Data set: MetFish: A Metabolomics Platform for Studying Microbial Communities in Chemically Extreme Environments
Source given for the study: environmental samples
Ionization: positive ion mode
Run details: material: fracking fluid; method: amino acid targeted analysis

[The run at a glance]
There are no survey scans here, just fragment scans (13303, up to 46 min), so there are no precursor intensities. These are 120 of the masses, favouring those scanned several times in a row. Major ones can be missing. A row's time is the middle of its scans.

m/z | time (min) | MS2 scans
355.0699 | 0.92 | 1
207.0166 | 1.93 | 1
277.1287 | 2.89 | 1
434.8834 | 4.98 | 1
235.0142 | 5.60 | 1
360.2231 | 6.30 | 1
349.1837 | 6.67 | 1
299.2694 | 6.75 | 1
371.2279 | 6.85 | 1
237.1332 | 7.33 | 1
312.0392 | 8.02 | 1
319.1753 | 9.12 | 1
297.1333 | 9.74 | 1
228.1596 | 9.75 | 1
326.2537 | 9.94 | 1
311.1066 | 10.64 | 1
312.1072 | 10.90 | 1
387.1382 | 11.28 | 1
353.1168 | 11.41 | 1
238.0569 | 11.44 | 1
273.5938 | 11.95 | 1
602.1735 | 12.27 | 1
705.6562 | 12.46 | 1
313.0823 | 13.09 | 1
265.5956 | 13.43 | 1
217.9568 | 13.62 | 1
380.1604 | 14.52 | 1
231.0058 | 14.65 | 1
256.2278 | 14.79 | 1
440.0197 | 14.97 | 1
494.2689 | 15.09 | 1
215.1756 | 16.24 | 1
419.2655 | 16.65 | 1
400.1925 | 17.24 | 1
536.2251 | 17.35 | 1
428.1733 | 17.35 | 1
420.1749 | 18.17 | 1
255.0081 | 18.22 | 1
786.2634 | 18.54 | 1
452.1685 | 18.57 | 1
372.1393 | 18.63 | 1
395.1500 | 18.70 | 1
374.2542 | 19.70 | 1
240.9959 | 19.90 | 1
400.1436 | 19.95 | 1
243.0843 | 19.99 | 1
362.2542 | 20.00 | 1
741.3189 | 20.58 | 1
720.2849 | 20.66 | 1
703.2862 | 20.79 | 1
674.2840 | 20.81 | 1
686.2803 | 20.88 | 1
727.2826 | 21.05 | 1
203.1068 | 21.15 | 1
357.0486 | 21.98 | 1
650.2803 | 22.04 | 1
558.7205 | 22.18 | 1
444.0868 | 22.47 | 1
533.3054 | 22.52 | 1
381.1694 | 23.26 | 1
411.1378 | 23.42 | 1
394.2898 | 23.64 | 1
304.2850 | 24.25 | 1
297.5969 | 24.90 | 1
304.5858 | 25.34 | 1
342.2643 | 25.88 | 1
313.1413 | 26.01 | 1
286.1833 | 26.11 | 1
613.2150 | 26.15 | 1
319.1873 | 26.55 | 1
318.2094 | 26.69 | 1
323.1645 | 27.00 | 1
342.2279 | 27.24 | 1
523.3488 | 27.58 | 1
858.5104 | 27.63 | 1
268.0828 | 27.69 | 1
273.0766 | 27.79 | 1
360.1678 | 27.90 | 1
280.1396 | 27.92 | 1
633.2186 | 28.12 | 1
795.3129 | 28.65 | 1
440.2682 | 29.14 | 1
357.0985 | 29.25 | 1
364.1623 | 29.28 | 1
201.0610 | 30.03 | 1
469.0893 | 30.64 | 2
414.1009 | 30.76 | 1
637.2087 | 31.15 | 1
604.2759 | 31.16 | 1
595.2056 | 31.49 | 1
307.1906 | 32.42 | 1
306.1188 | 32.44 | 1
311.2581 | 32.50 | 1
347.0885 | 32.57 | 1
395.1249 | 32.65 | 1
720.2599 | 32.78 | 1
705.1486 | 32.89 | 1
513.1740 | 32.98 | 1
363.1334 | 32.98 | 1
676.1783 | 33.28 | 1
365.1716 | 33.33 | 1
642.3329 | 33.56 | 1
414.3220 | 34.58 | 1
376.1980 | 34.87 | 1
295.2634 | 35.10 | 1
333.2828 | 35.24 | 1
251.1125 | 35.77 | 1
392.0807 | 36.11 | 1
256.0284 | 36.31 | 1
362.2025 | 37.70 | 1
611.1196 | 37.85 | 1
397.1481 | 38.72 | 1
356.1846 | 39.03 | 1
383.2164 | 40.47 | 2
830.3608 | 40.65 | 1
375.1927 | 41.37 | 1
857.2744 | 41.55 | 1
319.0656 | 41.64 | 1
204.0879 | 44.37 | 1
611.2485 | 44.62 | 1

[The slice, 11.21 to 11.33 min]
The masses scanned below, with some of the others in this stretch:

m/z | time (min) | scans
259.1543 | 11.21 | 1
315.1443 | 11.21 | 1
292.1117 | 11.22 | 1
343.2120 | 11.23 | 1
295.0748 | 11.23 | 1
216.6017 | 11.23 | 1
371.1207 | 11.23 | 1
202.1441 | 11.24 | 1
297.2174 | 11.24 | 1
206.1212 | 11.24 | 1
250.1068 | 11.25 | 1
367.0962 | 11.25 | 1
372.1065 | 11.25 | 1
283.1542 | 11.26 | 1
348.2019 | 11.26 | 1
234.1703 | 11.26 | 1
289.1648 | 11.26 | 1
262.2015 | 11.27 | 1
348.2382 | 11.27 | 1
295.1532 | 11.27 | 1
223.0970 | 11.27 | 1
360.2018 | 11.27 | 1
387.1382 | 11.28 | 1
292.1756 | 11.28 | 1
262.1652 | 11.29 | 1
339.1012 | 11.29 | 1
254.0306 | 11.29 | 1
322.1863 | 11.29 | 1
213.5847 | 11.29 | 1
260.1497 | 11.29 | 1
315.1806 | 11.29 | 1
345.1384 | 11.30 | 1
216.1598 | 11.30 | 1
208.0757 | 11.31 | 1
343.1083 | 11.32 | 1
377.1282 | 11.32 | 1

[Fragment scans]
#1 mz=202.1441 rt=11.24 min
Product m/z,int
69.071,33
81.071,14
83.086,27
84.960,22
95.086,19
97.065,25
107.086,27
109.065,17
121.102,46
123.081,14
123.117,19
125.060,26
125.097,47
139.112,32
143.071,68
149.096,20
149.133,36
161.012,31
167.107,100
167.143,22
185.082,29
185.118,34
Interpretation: Ion C10H20NO3+, likely [M+NH4]+ of C10H16O3; structure open. Estimated probability 0.98.
Peak formulas, by exact mass: 185.118 C10H17O3+ (loss of NH3); 167.107 C10H15O2+ (loss of H2O + NH3); 149.096 C10H13O+ (loss of 2 H2O + NH3); 143.071 C7H11O3+ (loss of C3H9N); 139.112 C9H15O+ (loss of CH5NO2); 125.097 C8H13O+ (loss of C2H7NO2); 125.060 C7H9O2+; 123.117 C9H15+ (loss of CH5NO3); 123.081 C8H11O+; 121.102 C9H13+; 109.065 C7H9O+; 107.086 C8H11+; 97.065 C6H9O+; 95.086 C7H11+; 83.086 C6H11+; 81.071 C6H9+; 69.071 C5H9+

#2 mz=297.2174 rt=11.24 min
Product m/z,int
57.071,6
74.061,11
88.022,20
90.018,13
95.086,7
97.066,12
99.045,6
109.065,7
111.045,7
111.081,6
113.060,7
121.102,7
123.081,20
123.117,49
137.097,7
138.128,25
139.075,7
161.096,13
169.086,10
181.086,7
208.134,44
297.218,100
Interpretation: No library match. Candidate ion formulas, none certain: C16H29N2O3+ 0.50. Small ions: 138.128 C9H16N+, 137.097 C9H13O+, 123.117 C9H15+, 123.081 C8H11O+, 121.102 C9H13+, 113.060 C6H9O2+, 111.081 C7H11O+, 111.045 C6H7O2+, 109.065 C7H9O+, 99.045 C5H7O2+, 97.066 C6H9O+, 95.086 C7H11+, 74.061 C3H8NO+, 57.071 C4H9+.

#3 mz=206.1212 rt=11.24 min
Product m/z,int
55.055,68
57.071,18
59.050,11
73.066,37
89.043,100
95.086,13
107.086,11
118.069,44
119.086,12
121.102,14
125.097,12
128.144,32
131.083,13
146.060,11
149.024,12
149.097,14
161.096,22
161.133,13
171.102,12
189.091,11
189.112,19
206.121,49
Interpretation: Ion C9H20NO2S+, likely [M+H]+ of C9H19NO2S; structure open. Estimated probability 0.74.
Peak formulas, by exact mass: 206.121 C9H20NO2S+ precursor; 128.144 C8H18N+ (loss of CH2O2S); 125.097 C8H13O+; 121.102 C9H13+; 119.086 C9H11+; 118.069 C5H12NS+ (loss of C4H8O2); 107.086 C8H11+; 95.086 C7H11+; 89.043 C4H9S+; 73.066 C4H9O+; 59.050 C3H7O+; 57.071 C4H9+; 55.055 C4H7+

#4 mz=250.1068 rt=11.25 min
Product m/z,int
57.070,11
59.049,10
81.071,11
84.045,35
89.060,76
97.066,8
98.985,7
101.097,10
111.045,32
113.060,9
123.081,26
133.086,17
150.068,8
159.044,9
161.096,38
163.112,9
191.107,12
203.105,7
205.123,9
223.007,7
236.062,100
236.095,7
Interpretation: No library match. No confident formula. Small ions: 123.081 C8H11O+, 113.060 C6H9O2+, 111.045 C6H7O2+, 101.097 C6H13O+, 97.066 C6H9O+, 89.060 C4H9O2+, 84.045 C4H6NO+, 81.071 C6H9+, 59.049 C3H7O+, 57.070 C4H9+. Possible markers: 89.060 (polyethylene glycol unit), 84.045 (glutamate or glutamine fragment).

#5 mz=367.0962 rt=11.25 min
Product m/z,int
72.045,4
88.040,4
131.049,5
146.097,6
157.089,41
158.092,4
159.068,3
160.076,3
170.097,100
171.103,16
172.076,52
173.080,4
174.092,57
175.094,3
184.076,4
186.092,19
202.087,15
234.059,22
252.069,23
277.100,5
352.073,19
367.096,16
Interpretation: Tentatively CN(C)c1cccc2c(S(=O)(=O)NC(CC(=O)O)C(=O)O)cccc12 (C16H18N2O6S, [M+H]+). Estimated probability 0.53.
Peak formulas, by exact mass: 367.096 C16H19N2O6S+ precursor; 352.073 C15H16N2O6S+•; 252.069 C12H14NO3S+; 234.059 C12H12NO2S+; 202.087 C12H12NO2+; 186.092 C12H12NO+; 172.076 C11H10NO+; 157.089 C11H11N+•; 146.097 C10H12N+; 131.049 C9H7O+; 88.040 C3H6NO2+; 72.045 C3H6NO+
Candidates for C16H18N2O6S [M+H]+, with the chance of each: CN(C)c1cccc2c(S(=O)(=O)NC(CC(=O)O)C(=O)O)cccc12, p=0.53; CN(C)c1cccc2c(S(=O)(=O)N(CC(=O)O)CC(=O)O)cccc12, p=0.06; not listed, p=0.41

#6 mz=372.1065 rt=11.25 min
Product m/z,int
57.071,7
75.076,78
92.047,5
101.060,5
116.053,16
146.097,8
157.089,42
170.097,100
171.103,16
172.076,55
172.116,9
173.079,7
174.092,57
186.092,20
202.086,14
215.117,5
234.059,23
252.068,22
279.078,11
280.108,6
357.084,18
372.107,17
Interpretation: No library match. No confident formula. Small ions: 146.097 C10H12N+, 57.071 C4H9+.

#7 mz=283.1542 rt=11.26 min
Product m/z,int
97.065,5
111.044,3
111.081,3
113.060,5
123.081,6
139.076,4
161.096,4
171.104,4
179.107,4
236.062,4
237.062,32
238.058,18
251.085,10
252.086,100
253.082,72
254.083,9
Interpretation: Best ion formula, uncertain: C15H23O5+. Much of the strong signal is not assigned to this ion.

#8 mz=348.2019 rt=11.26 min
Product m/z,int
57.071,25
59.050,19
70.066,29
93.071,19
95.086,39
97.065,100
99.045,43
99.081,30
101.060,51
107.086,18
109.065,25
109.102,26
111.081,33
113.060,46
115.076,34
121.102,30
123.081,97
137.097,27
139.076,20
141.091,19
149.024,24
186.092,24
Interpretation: Ion formula C16H30NO7+; adduct and structure open. Estimated probability 0.93.
Peak formulas, by exact mass: 186.092 C12H12NO+; 149.024 C8H5O3+; 141.091 C8H13O2+; 139.076 C8H11O2+; 137.097 C9H13O+; 123.081 C8H11O+; 121.102 C9H13+; 115.076 C6H11O2+; 113.060 C6H9O2+; 111.081 C7H11O+; 109.102 C8H13+; 109.065 C7H9O+; 107.086 C8H11+; 101.060 C5H9O2+; 99.081 C6H11O+; 99.045 C5H7O2+; 97.065 C6H9O+; 95.086 C7H11+; 93.071 C7H9+; 59.050 C3H7O+; 57.071 C4H9+

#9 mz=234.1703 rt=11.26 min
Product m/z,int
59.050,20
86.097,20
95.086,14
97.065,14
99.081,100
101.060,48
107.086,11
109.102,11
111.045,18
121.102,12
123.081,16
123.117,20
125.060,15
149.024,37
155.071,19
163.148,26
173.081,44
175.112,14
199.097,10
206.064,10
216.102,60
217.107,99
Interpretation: Ion formula C11H24NO4+; adduct and structure open. This ion alone may not settle the call. Estimated probability 0.97.
Peak formulas, by exact mass: 125.060 C7H9O2+; 123.117 C9H15+; 123.081 C8H11O+; 121.102 C9H13+; 111.045 C6H7O2+; 109.102 C8H13+; 107.086 C8H11+; 101.060 C5H9O2+; 99.081 C6H11O+; 97.065 C6H9O+; 95.086 C7H11+; 86.097 C5H12N+; 59.050 C3H7O+

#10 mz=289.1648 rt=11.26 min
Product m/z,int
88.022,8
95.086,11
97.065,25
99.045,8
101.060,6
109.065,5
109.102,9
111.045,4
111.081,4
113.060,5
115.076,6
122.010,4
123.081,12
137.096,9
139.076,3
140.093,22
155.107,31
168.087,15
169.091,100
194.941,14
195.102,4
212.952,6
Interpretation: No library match. No confident formula. Small ions: 123.081 C8H11O+, 115.076 C6H11O2+, 109.102 C8H13+, 101.060 C5H9O2+, 99.045 C5H7O2+, 97.065 C6H9O+, 95.086 C7H11+.

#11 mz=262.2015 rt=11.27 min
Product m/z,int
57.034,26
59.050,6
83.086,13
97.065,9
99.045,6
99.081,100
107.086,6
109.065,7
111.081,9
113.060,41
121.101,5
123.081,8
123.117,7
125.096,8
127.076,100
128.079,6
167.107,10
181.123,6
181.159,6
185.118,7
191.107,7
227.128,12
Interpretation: Ion C13H28NO4+, likely [M+NH4]+ of C13H24O4; structure open. Estimated probability 0.87.
Peak formulas, by exact mass: 185.118 C10H17O3+; 181.159 C12H21O+; 181.123 C11H17O2+; 167.107 C10H15O2+; 127.076 C7H11O2+; 125.096 C8H13O+; 123.117 C9H15+; 123.081 C8H11O+; 121.101 C9H13+; 113.060 C6H9O2+; 111.081 C7H11O+; 109.065 C7H9O+; 107.086 C8H11+; 99.081 C6H11O+; 99.045 C5H7O2+; 97.065 C6H9O+; 83.086 C6H11+; 59.050 C3H7O+; 57.034 C3H5O+

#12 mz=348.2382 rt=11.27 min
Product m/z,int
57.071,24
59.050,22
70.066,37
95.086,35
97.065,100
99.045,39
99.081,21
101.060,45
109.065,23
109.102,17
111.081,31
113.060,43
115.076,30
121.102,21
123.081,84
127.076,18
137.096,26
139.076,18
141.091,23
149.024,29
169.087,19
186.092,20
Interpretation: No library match. Candidate ion formulas, none certain: C17H34NO6+ 0.89. Under C17H34NO6+: fragment formulas: 186.092 C12H12NO+, 169.087 C9H13O3+, 149.024 C8H5O3+, 141.091 C8H13O2+, 139.076 C8H11O2+, 137.096 C9H13O+, 127.076 C7H11O2+, 123.081 C8H11O+, 121.102 C9H13+, 115.076 C6H11O2+, 113.060 C6H9O2+, 111.081 C7H11O+, 109.102 C8H13+, 109.065 C7H9O+, 101.060 C5H9O2+, 99.081 C6H11O+, 99.045 C5H7O2+, 97.065 C6H9O+, 95.086 C7H11+, 59.050 C3H7O+, 57.071 C4H9+.

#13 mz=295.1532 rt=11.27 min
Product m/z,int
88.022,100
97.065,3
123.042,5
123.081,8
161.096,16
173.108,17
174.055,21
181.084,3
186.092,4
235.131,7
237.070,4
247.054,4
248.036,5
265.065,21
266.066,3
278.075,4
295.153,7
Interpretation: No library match. No confident formula. Small ions: 173.108 C11H13N2+, 123.081 C8H11O+.

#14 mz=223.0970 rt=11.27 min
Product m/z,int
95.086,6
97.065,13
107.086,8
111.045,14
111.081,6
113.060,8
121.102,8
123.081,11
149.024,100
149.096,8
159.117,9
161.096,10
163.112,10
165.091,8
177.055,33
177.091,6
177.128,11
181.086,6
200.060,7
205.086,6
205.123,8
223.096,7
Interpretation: Ion formula C12H15O4+; adduct and structure open. Estimated probability 1.00.
Peak formulas, by exact mass: 223.096 C12H15O4+ precursor; 205.086 C12H13O3+ (loss of H2O); 181.086 C10H13O3+ (loss of C2H2O); 177.055 C10H9O3+ (loss of C2H6O); 165.091 C10H13O2+ (loss of C2H2O2); 161.096 C11H13O+ (loss of CH2O3); 149.096 C10H13O+ (loss of C2H2O3); 149.024 C8H5O3+ (loss of C4H10O); 123.081 C8H11O+; 121.102 C9H13+; 113.060 C6H9O2+; 111.081 C7H11O+; 111.045 C6H7O2+; 107.086 C8H11+; 97.065 C6H9O+; 95.086 C7H11+

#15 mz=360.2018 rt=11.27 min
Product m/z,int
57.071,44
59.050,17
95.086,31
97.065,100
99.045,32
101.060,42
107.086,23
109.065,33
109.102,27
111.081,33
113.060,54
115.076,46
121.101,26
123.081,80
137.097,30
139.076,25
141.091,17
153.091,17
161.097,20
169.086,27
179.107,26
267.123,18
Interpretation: Ion C17H30NO7+, likely [M+NH4]+ of C17H26O7; structure open. Estimated probability 0.75.
Peak formulas, by exact mass: 267.123 C14H19O5+; 179.107 C11H15O2+; 169.086 C9H13O3+; 161.097 C11H13O+; 153.091 C9H13O2+; 141.091 C8H13O2+; 139.076 C8H11O2+; 137.097 C9H13O+; 123.081 C8H11O+; 121.101 C9H13+; 115.076 C6H11O2+; 113.060 C6H9O2+; 111.081 C7H11O+; 109.102 C8H13+; 109.065 C7H9O+; 107.086 C8H11+; 101.060 C5H9O2+; 99.045 C5H7O2+; 97.065 C6H9O+; 95.086 C7H11+; 59.050 C3H7O+; 57.071 C4H9+

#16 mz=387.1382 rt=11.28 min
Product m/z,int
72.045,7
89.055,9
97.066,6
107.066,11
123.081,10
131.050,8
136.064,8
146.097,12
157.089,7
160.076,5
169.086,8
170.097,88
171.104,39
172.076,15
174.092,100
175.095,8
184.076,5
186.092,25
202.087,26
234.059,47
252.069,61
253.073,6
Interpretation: Comes out with scan 15, and the two masses fit one molecule, C17H26O7, as [M+NH4]+ there and [M+2Na-H]+ here. Without that clue: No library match. Candidate ion formulas, none certain: C20H23N2O4S+ 0.74. If right, neutral C20H22N2O4S, [M+H]+. Under C20H23N2O4S+: fragments: 234.059 C12H12NO2S+, 202.087 C12H12NO2+, 186.092 C12H12NO+, 184.076 C12H10NO+, 172.076 C11H10NO+, 169.086 C9H13O3+, 160.076 C10H10NO+, 146.097 C10H12N+, 131.050 C9H7O+, 123.081 C8H11O+, 97.066 C6H9O+, 72.045 C3H6NO+.

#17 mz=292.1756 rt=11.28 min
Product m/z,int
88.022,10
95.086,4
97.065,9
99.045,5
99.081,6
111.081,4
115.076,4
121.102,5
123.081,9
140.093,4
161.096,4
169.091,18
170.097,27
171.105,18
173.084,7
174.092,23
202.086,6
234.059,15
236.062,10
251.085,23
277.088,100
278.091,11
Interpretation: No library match. No confident formula. Small ions: 99.081 C6H11O+, 97.065 C6H9O+.

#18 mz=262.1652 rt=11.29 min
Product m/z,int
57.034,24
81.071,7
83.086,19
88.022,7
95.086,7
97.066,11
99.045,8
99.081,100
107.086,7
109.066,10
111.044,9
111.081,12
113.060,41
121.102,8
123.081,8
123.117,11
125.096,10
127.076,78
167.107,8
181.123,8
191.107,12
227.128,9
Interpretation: Ion C12H24NO5+, likely [M+NH4]+ of C12H20O5; structure open. Estimated probability 0.94.
Peak formulas, by exact mass: 227.128 C12H19O4+ (loss of H2O + NH3); 181.123 C11H17O2+; 167.107 C10H15O2+; 127.076 C7H11O2+; 125.096 C8H13O+; 123.117 C9H15+; 123.081 C8H11O+; 121.102 C9H13+; 113.060 C6H9O2+; 111.081 C7H11O+; 111.044 C6H7O2+; 109.066 C7H9O+; 107.086 C8H11+; 99.081 C6H11O+; 99.045 C5H7O2+; 97.066 C6H9O+; 95.086 C7H11+; 83.086 C6H11+; 81.071 C6H9+; 57.034 C3H5O+

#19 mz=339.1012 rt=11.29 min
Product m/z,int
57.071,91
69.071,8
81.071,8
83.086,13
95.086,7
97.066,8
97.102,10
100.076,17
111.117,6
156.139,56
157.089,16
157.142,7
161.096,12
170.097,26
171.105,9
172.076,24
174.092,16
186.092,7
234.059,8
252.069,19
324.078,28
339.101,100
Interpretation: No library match. Candidate ion formulas, none certain: C15H19N2O5S+ 0.88. If right, neutral C15H18N2O5S, [M+H]+. Under C15H19N2O5S+: fragment formulas: 252.069 C12H14NO3S+, 234.059 C12H12NO2S+, 186.092 C12H12NO+, 172.076 C11H10NO+, 161.096 C11H13O+, 111.117 C8H15+, 100.076 C5H10NO+, 97.102 C7H13+, 97.066 C6H9O+, 95.086 C7H11+, 83.086 C6H11+, 81.071 C6H9+, 69.071 C5H9+, 57.071 C4H9+.

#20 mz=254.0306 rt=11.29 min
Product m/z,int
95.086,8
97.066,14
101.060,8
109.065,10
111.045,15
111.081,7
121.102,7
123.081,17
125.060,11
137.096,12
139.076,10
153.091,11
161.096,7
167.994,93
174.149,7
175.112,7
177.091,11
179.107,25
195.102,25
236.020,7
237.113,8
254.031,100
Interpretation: Best ion formula, uncertain: C11H12NO2S2+. Estimated probability 0.51.
Peak formulas, by exact mass: 254.031 C11H12NO2S2+ precursor; 236.020 C11H10NOS2+ (loss of H2O); 167.994 C7H6NS2+ (loss of C4H6O2); 125.060 C7H9O2+; 123.081 C8H11O+; 111.045 C6H7O2+; 109.065 C7H9O+; 101.060 C5H9O2+; 97.066 C6H9O+

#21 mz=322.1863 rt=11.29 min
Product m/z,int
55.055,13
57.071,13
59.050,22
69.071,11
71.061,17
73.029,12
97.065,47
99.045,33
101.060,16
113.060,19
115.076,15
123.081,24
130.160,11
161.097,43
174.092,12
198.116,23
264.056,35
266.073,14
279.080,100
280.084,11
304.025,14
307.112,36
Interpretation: Best ion formula, uncertain: C14H28NO7+. This spectrum alone may not be enough to confirm it. Estimated probability 0.58.
Peak formulas, by exact mass: 161.097 C11H13O+; 123.081 C8H11O+; 115.076 C6H11O2+; 113.060 C6H9O2+; 101.060 C5H9O2+; 99.045 C5H7O2+; 97.065 C6H9O+; 73.029 C3H5O2+; 69.071 C5H9+; 59.050 C3H7O+; 57.071 C4H9+; 55.055 C4H7+

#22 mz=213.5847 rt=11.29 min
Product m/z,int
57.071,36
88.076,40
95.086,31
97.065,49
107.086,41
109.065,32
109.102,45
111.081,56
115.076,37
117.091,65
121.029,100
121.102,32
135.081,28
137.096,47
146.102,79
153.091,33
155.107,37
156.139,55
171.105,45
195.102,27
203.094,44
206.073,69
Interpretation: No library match. No confident formula.

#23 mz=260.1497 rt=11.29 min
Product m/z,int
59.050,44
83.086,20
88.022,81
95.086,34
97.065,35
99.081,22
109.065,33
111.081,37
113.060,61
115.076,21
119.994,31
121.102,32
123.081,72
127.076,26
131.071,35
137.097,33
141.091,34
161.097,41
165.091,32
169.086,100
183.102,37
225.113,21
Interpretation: Best ion formula, uncertain: C12H22NO5+. Estimated probability 0.86.
Peak formulas, by exact mass: 225.113 C12H17O4+ (loss of H2O + NH3); 183.102 C10H15O3+ (loss of C2H7NO2); 169.086 C9H13O3+ (loss of C3H9NO2); 165.091 C10H13O2+; 161.097 C11H13O+; 141.091 C8H13O2+; 137.097 C9H13O+; 131.071 C6H11O3+; 127.076 C7H11O2+; 123.081 C8H11O+; 121.102 C9H13+; 119.994 C2H2NO5+; 115.076 C6H11O2+; 113.060 C6H9O2+; 111.081 C7H11O+; 109.065 C7H9O+; 99.081 C6H11O+; 97.065 C6H9O+; 95.086 C7H11+; 83.086 C6H11+; 59.050 C3H7O+

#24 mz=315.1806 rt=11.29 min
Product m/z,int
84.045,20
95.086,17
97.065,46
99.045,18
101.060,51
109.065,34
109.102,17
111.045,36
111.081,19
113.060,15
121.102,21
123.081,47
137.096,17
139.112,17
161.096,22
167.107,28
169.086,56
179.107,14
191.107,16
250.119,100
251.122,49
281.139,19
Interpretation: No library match. No confident formula. Small ions: 123.081 C8H11O+, 121.102 C9H13+, 113.060 C6H9O2+, 111.081 C7H11O+, 111.045 C6H7O2+, 109.102 C8H13+, 109.065 C7H9O+, 101.060 C5H9O2+, 99.045 C5H7O2+, 97.065 C6H9O+, 95.086 C7H11+, 84.045 C4H6NO+. Possible markers: 84.045 (glutamate or glutamine fragment).

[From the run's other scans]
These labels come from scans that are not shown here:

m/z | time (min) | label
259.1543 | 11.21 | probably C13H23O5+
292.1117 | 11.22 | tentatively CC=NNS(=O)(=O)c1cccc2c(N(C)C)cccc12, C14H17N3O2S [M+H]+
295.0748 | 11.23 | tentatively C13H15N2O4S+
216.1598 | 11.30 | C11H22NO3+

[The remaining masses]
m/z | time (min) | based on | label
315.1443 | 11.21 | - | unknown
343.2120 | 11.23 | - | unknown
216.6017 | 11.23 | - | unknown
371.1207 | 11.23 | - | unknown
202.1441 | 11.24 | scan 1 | probably C10H16O3 [M+NH4]+
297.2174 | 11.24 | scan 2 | unknown
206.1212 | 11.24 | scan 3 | probably C9H19NO2S [M+H]+
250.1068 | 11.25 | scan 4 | unknown
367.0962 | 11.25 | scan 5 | tentatively CN(C)c1cccc2c(S(=O)(=O)NC(CC(=O)O)C(=O)O)cccc12, C16H18N2O6S [M+H]+
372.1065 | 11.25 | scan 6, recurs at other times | unknown (perhaps background, or a peak's tail)
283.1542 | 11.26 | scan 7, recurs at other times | tentatively C15H23O5+ (the spectrum may be mixed) (perhaps background, or a peak's tail)
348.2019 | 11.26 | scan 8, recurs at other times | C16H30NO7+ (perhaps background, or a peak's tail)
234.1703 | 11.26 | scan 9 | probably C11H24NO4+
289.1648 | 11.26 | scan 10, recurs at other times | unknown (perhaps background, or a peak's tail)
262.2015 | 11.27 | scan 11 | probably C13H24O4 [M+NH4]+
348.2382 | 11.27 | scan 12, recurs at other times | unknown (perhaps background, or a peak's tail)
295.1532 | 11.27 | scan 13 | unknown
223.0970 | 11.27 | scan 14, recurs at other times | C12H15O4+ (perhaps background, or a peak's tail)
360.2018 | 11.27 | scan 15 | probably C17H26O7 [M+NH4]+
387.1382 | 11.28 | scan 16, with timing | probably [M+2Na-H]+ of the molecule that gives 360.2018 (C17H26O7)
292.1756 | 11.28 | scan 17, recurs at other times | unknown (perhaps background, or a peak's tail)
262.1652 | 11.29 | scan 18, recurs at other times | probably C12H20O5 [M+NH4]+ (perhaps background, or a peak's tail)
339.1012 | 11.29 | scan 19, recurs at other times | unknown (perhaps background, or a peak's tail)
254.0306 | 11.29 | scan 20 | tentatively C11H12NO2S2+
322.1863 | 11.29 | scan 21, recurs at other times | tentatively C14H28NO7+ (perhaps background, or a peak's tail)
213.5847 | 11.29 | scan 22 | unknown
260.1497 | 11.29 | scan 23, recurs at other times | tentatively C12H22NO5+ (perhaps background, or a peak's tail)
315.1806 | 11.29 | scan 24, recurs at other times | unknown (perhaps background, or a peak's tail)
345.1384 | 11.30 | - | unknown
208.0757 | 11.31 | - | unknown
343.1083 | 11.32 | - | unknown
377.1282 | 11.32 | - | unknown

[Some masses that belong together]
- At 11.27 min, 2 masses probably come from one molecule, C17H26O7: 360.2018 [M+NH4]+ and 387.1382 [M+2Na-H]+.